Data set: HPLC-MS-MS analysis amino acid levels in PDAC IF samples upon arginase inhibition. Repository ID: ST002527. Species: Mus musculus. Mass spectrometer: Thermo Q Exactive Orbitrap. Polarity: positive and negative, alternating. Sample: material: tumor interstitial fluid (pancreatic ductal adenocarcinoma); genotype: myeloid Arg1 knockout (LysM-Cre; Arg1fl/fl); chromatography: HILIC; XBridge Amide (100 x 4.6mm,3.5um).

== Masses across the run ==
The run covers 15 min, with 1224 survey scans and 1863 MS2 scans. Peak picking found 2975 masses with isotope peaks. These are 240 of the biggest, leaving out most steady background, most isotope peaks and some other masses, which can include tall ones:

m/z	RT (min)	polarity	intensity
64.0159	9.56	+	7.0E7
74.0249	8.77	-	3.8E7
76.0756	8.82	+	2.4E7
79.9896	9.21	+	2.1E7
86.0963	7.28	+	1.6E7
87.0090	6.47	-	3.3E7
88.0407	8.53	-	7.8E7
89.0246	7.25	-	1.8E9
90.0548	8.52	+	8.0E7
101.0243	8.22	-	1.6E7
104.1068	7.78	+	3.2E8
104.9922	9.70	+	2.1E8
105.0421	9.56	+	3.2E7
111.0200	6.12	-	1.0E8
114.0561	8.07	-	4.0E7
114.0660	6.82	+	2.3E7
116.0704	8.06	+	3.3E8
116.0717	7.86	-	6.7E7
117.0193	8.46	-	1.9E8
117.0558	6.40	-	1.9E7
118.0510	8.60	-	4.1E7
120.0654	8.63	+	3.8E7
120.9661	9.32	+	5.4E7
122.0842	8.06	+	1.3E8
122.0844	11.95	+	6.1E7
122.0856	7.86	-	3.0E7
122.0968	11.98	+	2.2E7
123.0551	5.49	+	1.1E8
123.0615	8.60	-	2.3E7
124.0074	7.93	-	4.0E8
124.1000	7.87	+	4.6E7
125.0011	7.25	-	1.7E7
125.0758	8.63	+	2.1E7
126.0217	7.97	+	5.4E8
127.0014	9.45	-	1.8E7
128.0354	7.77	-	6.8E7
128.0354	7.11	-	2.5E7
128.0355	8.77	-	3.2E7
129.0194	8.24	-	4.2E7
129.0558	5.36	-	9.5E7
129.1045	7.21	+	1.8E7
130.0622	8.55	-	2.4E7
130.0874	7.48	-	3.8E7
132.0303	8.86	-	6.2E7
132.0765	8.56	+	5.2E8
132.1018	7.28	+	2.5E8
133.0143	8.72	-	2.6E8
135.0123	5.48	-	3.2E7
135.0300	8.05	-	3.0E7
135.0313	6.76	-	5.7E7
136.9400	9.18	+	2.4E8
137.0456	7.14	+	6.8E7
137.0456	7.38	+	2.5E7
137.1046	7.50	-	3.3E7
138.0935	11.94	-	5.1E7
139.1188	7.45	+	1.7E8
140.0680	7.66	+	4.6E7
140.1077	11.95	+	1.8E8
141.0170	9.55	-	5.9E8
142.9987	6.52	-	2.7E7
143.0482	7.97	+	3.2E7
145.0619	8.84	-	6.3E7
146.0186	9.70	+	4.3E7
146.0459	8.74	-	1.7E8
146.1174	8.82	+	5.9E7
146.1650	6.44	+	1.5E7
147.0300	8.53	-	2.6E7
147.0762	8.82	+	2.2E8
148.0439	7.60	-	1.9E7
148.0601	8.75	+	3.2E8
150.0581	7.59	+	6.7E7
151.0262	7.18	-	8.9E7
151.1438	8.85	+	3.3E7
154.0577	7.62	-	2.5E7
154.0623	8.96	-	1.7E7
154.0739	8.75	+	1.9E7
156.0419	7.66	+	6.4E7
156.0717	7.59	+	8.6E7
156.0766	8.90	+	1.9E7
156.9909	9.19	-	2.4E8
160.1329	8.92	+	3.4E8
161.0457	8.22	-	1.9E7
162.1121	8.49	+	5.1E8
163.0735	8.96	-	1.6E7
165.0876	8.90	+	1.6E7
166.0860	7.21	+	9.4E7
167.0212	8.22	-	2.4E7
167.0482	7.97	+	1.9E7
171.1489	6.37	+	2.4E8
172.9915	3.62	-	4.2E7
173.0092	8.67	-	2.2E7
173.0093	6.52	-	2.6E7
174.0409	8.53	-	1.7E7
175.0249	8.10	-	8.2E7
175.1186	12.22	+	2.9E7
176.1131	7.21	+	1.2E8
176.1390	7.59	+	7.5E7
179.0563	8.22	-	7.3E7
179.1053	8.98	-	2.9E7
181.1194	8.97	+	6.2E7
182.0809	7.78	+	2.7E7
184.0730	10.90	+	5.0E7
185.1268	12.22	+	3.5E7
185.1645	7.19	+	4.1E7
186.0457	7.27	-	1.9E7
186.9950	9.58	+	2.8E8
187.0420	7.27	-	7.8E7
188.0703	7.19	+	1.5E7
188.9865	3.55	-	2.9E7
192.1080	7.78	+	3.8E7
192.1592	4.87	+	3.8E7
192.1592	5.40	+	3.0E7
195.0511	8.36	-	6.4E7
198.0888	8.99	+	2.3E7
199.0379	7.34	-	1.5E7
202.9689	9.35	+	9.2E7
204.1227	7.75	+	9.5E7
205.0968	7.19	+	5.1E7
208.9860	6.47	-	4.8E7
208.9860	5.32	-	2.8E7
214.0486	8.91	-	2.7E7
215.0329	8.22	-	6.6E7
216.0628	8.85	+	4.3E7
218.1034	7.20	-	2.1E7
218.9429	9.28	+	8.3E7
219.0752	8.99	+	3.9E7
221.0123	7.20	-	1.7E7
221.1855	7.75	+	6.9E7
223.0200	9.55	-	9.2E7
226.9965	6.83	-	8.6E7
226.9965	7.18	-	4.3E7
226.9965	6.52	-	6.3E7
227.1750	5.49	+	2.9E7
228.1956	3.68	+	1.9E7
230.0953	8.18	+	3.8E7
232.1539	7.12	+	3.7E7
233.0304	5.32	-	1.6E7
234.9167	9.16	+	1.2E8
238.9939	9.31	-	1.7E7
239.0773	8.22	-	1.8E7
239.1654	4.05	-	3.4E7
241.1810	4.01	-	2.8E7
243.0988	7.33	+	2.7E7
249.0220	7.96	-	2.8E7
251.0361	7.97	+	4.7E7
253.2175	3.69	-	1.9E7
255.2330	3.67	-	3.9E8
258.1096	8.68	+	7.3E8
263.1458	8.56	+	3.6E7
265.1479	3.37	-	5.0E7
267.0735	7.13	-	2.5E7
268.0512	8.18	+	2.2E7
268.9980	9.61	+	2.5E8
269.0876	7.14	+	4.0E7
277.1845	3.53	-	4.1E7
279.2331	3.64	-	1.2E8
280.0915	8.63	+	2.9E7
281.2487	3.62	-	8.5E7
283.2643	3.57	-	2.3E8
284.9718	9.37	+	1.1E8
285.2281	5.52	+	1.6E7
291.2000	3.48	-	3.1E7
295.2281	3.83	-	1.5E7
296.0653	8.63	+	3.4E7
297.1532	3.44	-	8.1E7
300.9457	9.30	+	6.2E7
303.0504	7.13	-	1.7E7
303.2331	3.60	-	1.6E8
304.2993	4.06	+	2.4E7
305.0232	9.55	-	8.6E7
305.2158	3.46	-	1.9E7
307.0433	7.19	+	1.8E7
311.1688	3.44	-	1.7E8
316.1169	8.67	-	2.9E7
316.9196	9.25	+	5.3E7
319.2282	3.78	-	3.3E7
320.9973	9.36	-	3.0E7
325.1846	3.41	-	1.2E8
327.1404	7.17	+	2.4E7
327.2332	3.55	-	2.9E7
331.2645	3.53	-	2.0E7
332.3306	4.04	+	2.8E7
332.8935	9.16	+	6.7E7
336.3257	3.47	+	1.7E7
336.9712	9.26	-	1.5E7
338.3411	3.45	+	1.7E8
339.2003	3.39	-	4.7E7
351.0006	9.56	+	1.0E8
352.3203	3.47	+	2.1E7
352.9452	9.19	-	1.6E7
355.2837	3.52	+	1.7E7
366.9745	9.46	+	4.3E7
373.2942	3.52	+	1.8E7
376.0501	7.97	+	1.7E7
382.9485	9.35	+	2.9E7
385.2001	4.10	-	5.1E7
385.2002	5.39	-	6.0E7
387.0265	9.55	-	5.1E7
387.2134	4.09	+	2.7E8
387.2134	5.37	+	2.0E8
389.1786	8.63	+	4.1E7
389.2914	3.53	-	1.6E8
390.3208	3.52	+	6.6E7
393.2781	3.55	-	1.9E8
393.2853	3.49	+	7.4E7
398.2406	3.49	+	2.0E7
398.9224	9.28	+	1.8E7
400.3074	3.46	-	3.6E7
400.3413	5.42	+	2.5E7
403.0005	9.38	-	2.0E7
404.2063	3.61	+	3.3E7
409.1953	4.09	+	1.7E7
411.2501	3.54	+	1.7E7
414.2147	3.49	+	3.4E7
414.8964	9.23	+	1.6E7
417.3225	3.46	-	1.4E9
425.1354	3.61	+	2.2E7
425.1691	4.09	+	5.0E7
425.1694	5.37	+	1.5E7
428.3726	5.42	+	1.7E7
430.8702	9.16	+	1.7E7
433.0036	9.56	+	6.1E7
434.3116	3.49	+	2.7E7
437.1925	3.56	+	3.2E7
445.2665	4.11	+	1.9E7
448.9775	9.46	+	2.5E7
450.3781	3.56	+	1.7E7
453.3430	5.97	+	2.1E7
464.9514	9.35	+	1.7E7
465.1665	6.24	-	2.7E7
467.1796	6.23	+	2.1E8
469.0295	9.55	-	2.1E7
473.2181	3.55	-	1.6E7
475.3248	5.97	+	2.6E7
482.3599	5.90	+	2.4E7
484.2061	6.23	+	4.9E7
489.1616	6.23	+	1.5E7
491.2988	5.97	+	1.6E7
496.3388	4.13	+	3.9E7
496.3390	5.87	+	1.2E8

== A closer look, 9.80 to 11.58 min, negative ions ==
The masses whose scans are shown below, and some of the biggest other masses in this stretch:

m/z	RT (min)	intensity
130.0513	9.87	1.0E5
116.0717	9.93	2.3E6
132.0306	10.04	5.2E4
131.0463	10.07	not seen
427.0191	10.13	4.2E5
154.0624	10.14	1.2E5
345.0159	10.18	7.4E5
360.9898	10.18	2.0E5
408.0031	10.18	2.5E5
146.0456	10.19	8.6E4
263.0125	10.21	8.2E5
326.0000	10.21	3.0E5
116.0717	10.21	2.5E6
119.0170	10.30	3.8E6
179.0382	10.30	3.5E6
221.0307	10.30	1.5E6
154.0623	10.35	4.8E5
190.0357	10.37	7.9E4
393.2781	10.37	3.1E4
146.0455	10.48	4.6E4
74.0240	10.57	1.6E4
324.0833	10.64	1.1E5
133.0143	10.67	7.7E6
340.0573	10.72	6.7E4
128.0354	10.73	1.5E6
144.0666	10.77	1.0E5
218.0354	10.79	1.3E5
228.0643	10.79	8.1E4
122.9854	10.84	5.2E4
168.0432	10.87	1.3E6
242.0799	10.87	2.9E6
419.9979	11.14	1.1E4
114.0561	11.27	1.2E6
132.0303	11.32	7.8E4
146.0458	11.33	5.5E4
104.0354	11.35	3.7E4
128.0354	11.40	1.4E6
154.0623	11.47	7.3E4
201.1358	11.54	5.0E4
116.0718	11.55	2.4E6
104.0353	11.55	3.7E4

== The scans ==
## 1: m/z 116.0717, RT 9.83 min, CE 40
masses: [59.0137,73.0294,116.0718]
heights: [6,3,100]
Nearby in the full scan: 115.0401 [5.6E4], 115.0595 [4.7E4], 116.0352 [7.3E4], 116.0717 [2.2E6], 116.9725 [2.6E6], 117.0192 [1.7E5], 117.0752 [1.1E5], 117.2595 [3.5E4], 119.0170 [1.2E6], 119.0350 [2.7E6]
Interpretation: The ion is C5H10NO2-. Estimated probability 0.99.
Peaks: 59.0137 C2H3O2- | 73.0294 C3H5O2- | 116.0718 C5H10NO2- precursor

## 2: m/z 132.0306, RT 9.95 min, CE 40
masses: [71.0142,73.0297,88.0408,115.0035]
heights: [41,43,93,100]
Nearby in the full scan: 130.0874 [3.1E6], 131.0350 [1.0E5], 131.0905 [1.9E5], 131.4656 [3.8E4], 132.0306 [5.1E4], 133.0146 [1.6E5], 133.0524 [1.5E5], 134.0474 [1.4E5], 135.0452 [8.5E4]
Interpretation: The ion is C4H6NO4-. Estimated probability 1.00. Class: Carboxylic acids and derivatives.
Peaks: 71.0142 C3H3O2- | 73.0297 C3H5O2- | 88.0408 C3H6NO2- | 115.0035 C4H3O4-

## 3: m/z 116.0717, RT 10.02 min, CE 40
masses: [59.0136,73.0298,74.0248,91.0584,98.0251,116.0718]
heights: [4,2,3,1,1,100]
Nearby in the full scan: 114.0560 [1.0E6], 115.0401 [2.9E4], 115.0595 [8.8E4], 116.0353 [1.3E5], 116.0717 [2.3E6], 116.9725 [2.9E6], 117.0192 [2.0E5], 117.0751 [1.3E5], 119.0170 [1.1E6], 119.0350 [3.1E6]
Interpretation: The ion is C5H10NO2-. Estimated probability 1.00.
Peaks: 59.0136 C2H3O2- | 73.0298 C3H5O2- | 74.0248 C2H4NO2- | 116.0718 C5H10NO2- precursor

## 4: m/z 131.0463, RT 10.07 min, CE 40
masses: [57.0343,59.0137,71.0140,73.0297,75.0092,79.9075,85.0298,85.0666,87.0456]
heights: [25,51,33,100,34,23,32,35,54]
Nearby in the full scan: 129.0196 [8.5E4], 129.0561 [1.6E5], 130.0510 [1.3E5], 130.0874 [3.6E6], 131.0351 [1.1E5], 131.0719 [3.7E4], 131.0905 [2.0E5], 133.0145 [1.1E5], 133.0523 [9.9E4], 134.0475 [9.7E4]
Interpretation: Ion C4H7N2O3-, likely [M-H]- of C4H8N2O3; structure open. Estimated probability 0.98. Class: Carboxylic acids and derivatives.
Peaks: 57.0343 C3H5O- | 59.0137 C2H3O2- | 71.0140 C3H3O2- | 73.0297 C3H5O2- | 75.0092 C2H3O3-

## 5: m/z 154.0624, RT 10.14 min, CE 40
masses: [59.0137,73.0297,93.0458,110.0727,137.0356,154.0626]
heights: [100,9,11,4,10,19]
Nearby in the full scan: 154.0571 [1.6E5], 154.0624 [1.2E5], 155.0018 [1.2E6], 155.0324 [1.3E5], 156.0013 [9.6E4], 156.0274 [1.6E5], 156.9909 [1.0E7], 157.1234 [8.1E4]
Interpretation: The ion is C6H8N3O2-. Estimated probability 0.99. Class: Carboxylic acids and derivatives.
Peaks: 59.0137 C2H3O2- | 73.0297 C3H5O2- | 93.0458 C5H5N2- | 137.0356 C6H5N2O2- | 154.0626 C6H8N3O2- precursor

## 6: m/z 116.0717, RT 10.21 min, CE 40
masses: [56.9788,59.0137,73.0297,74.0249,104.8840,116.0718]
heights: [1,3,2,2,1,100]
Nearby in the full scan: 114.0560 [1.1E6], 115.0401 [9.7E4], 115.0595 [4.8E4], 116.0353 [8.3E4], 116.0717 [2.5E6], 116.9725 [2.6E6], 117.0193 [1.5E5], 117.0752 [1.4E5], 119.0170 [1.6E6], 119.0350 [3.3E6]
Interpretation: The ion is C5H10NO2-. Estimated probability 1.00.
Peaks: 59.0137 C2H3O2- | 73.0297 C3H5O2- | 74.0249 C2H4NO2- | 116.0718 C5H10NO2- precursor

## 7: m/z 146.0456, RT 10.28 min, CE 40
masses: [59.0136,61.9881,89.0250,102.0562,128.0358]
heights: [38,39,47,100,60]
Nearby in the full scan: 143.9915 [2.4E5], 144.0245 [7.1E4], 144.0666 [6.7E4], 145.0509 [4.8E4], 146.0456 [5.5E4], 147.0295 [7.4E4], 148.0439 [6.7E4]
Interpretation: The ion is C5H8NO4-. Estimated probability 1.00. Class: Carboxylic acids and derivatives.
Peaks: 59.0136 C2H3O2- | 89.0250 C3H5O3- | 102.0562 C4H8NO2- | 128.0358 C5H6NO3-

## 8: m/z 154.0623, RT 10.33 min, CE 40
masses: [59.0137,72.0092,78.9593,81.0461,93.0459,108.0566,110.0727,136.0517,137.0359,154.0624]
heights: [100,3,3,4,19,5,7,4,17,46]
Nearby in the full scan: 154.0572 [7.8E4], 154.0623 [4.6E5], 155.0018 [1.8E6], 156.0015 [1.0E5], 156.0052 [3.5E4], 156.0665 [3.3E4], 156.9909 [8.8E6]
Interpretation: The ion is C6H8N3O2-. Estimated probability 1.00. Class: Carboxylic acids and derivatives.
Peaks: 59.0137 C2H3O2- | 81.0461 C4H5N2- | 93.0459 C5H5N2- | 108.0566 C5H6N3- | 110.0727 C5H8N3- | 137.0359 C6H5N2O2- | 154.0624 C6H8N3O2- precursor

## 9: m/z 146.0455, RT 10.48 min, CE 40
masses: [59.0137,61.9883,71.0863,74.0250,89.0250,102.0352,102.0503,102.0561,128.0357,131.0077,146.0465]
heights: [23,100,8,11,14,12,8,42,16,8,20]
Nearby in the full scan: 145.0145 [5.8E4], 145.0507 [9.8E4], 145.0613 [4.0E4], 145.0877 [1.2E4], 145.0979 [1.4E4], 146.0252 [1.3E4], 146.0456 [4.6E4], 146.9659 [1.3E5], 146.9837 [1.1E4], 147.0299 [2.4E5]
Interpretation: The ion is C5H8NO4-. Estimated probability 1.00. Class: Carboxylic acids and derivatives.
Peaks: 59.0137 C2H3O2- | 74.0250 C2H4NO2- | 89.0250 C3H5O3- | 102.0561 C4H8NO2- | 128.0357 C5H6NO3- | 146.0465 C5H8NO4- precursor

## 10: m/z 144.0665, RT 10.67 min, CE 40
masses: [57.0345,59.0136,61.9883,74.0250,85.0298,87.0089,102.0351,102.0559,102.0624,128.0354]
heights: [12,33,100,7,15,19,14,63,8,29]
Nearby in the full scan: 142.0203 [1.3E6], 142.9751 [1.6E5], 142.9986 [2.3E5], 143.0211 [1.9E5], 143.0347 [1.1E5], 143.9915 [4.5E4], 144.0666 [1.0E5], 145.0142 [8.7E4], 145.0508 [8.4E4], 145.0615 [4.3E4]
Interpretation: Ion formula probably C6H10NO3-. Estimated probability 0.82.
Peaks: 57.0345 C3H5O- | 59.0136 C2H3O2- | 74.0250 C2H4NO2- | 85.0298 C4H5O2- | 87.0089 C3H3O3- | 102.0559 C4H8NO2- | 128.0354 C5H6NO3-

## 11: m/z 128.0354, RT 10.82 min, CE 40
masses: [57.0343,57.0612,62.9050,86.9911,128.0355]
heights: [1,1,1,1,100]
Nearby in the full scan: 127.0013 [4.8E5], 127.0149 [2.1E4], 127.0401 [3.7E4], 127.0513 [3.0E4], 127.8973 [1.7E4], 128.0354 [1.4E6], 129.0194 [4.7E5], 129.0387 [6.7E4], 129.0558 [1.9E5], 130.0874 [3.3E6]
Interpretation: Ion formula probably C5H6NO3-.

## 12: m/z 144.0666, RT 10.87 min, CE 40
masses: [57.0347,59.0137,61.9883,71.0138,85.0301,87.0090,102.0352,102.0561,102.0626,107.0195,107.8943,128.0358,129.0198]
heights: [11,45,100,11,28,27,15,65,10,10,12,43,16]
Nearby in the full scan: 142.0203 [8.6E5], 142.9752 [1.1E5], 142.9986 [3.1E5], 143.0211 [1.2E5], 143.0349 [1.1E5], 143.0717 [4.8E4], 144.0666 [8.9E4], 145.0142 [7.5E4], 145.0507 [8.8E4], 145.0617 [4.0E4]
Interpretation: Ion formula probably C6H10NO3-. Estimated probability 0.82.
Peaks: 57.0347 C3H5O- | 59.0137 C2H3O2- | 71.0138 C3H3O2- | 85.0301 C4H5O2- | 87.0090 C3H3O3- | 102.0561 C4H8NO2- | 128.0358 C5H6NO3-

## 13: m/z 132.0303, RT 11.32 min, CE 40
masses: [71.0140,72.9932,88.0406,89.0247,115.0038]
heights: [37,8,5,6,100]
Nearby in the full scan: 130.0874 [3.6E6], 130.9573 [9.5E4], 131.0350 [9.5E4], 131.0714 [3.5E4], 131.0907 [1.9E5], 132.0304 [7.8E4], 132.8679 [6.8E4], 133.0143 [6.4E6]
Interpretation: Mass differences fit NH3 to 115.0038. Low-mass fragments fit 115.0038 C4H3O4-, 89.0247 C3H5O3-, 72.9932 C2HO3-, 71.0140 C3H3O2-. Formula: undetermined. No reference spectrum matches.

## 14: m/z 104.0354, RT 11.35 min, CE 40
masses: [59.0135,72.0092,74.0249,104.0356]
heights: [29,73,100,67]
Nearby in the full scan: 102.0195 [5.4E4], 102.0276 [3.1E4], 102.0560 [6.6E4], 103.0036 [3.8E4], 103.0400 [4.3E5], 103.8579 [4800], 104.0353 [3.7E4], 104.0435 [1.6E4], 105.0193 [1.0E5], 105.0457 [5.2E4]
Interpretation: Likely SERINE, NC(CO)C(=O)O (C3H7NO3, [M-H]-). Estimated probability 0.89. Class: Carboxylic acids and derivatives.
Peaks: 59.0135 C2H3O2- acetate or sugar cross-ring ion | 72.0092 C2H2NO2- | 74.0249 C2H4NO2- glycinate | 104.0356 C3H6NO3- precursor
Chance of each structure for C3H7NO3 [M-H]-: SERINE, NC(CO)C(=O)O: 0.89 | not listed: 0.11

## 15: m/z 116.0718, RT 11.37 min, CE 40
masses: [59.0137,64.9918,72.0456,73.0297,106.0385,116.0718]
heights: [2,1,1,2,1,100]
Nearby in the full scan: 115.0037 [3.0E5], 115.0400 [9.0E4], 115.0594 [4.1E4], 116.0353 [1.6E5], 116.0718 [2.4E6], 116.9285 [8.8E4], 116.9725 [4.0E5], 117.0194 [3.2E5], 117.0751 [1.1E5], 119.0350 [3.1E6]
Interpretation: The ion is C5H10NO2-. Estimated probability 1.00.
Peaks: 59.0137 C2H3O2- | 72.0456 C3H6NO- | 73.0297 C3H5O2- | 116.0718 C5H10NO2- precursor

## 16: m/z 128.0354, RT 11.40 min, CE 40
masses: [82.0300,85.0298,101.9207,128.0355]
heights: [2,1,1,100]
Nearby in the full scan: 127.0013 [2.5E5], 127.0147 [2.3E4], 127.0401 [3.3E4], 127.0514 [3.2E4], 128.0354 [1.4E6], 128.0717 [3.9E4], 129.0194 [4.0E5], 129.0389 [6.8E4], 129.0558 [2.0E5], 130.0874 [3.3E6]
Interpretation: The ion is C5H6NO3-. Estimated probability 1.00.
Peaks: 82.0300 C4H4NO- | 85.0298 C4H5O2- | 128.0355 C5H6NO3- precursor

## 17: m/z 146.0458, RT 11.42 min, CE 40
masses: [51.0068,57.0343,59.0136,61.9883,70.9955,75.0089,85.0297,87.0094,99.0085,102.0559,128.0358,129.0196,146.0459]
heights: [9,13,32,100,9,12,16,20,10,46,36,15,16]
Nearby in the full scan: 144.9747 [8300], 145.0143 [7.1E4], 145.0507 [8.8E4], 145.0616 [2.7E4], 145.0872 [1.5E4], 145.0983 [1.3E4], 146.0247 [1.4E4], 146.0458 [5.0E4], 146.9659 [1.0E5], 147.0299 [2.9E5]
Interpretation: The ion is C5H8NO4-. Estimated probability 1.00. Class: Carboxylic acids and derivatives.
Peaks: 57.0343 C3H5O- | 59.0136 C2H3O2- | 75.0089 C2H3O3- | 85.0297 C4H5O2- | 87.0094 C3H3O3- | 99.0085 C4H3O3- | 102.0559 C4H8NO2- | 128.0358 C5H6NO3- | 129.0196 C5H5O4- | 146.0459 C5H8NO4- precursor

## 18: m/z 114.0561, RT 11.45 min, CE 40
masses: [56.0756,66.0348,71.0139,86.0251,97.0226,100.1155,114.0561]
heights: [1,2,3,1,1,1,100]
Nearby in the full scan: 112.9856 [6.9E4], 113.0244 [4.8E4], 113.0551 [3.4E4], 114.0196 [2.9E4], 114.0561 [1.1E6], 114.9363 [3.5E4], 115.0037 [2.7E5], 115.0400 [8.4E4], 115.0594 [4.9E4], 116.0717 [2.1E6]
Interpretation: The ion is C5H8NO2-. Estimated probability 1.00. Class: Carboxylic acids and derivatives.
Peaks: 66.0348 C4H4N- | 71.0139 C3H3O2- | 86.0251 C3H4NO2- | 114.0561 C5H8NO2- precursor

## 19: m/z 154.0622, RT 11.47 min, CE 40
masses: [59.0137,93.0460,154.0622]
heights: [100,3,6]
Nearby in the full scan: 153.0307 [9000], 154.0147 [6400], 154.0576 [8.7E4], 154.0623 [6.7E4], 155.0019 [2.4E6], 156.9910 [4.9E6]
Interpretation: The ion is C6H8N3O2-. Estimated probability 0.99.
Peaks: 59.0137 C2H3O2- | 154.0622 C6H8N3O2- precursor

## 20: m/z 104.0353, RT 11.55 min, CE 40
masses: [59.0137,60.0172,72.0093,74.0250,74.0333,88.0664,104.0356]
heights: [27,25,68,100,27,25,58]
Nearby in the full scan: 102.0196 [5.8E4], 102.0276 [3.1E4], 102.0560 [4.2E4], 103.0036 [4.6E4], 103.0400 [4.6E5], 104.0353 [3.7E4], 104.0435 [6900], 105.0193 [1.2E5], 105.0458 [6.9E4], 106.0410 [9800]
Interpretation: Likely SERINE, NC(CO)C(=O)O (C3H7NO3, [M-H]-). Estimated probability 0.86. Class: Carboxylic acids and derivatives.
Peaks: 59.0137 C2H3O2- acetate or sugar cross-ring ion | 72.0093 C2H2NO2- | 74.0250 C2H4NO2- glycinate | 104.0356 C3H6NO3- precursor
Chance of each structure for C3H7NO3 [M-H]-: SERINE, NC(CO)C(=O)O: 0.86 | not listed: 0.14

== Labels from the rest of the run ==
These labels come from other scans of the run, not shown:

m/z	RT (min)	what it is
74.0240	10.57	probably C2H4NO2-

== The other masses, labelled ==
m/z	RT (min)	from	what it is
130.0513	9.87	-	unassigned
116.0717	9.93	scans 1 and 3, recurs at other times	C5H10NO2- (perhaps background, or a peak's tail)
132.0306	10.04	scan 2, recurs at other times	C4H6NO4- (perhaps background, or a peak's tail)
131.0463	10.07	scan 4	probably C4H8N2O3 [M-H]- (not in the survey scan, so doubtful)
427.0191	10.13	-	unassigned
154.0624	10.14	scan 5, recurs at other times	C6H8N3O2- (perhaps background, or a peak's tail)
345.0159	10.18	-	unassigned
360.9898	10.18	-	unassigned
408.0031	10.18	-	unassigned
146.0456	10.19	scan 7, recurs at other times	C5H8NO4- (perhaps background, or a peak's tail)
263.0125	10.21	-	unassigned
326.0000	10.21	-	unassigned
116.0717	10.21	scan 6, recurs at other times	C5H10NO2- (perhaps background, or a peak's tail)
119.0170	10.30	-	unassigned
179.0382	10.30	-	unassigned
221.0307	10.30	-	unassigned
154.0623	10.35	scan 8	C6H8N3O2-
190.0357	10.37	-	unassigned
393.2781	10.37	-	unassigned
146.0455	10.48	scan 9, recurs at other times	C5H8NO4- (perhaps background, or a peak's tail)
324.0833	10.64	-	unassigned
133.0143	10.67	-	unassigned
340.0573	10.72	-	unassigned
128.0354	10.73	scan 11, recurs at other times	tentatively C5H6NO3- (perhaps background, or a peak's tail)
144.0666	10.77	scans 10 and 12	tentatively C6H10NO3-
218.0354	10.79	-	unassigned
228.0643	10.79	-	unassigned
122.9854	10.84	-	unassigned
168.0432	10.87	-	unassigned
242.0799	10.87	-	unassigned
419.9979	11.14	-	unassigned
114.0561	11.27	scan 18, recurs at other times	C5H8NO2- (perhaps background, or a peak's tail)
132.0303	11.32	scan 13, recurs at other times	unassigned (perhaps background, or a peak's tail)
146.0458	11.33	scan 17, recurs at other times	C5H8NO4- (perhaps background, or a peak's tail)
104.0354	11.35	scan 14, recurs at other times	likely SERINE, C3H7NO3 [M-H]- (perhaps background, or a peak's tail)
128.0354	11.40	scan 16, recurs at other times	C5H6NO3- (perhaps background, or a peak's tail)
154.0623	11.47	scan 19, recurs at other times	C6H8N3O2- (perhaps background, or a peak's tail)
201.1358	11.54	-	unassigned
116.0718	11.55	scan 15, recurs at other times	C5H10NO2- (perhaps background, or a peak's tail)
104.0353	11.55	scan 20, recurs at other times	likely SERINE, C3H7NO3 [M-H]- (perhaps background, or a peak's tail)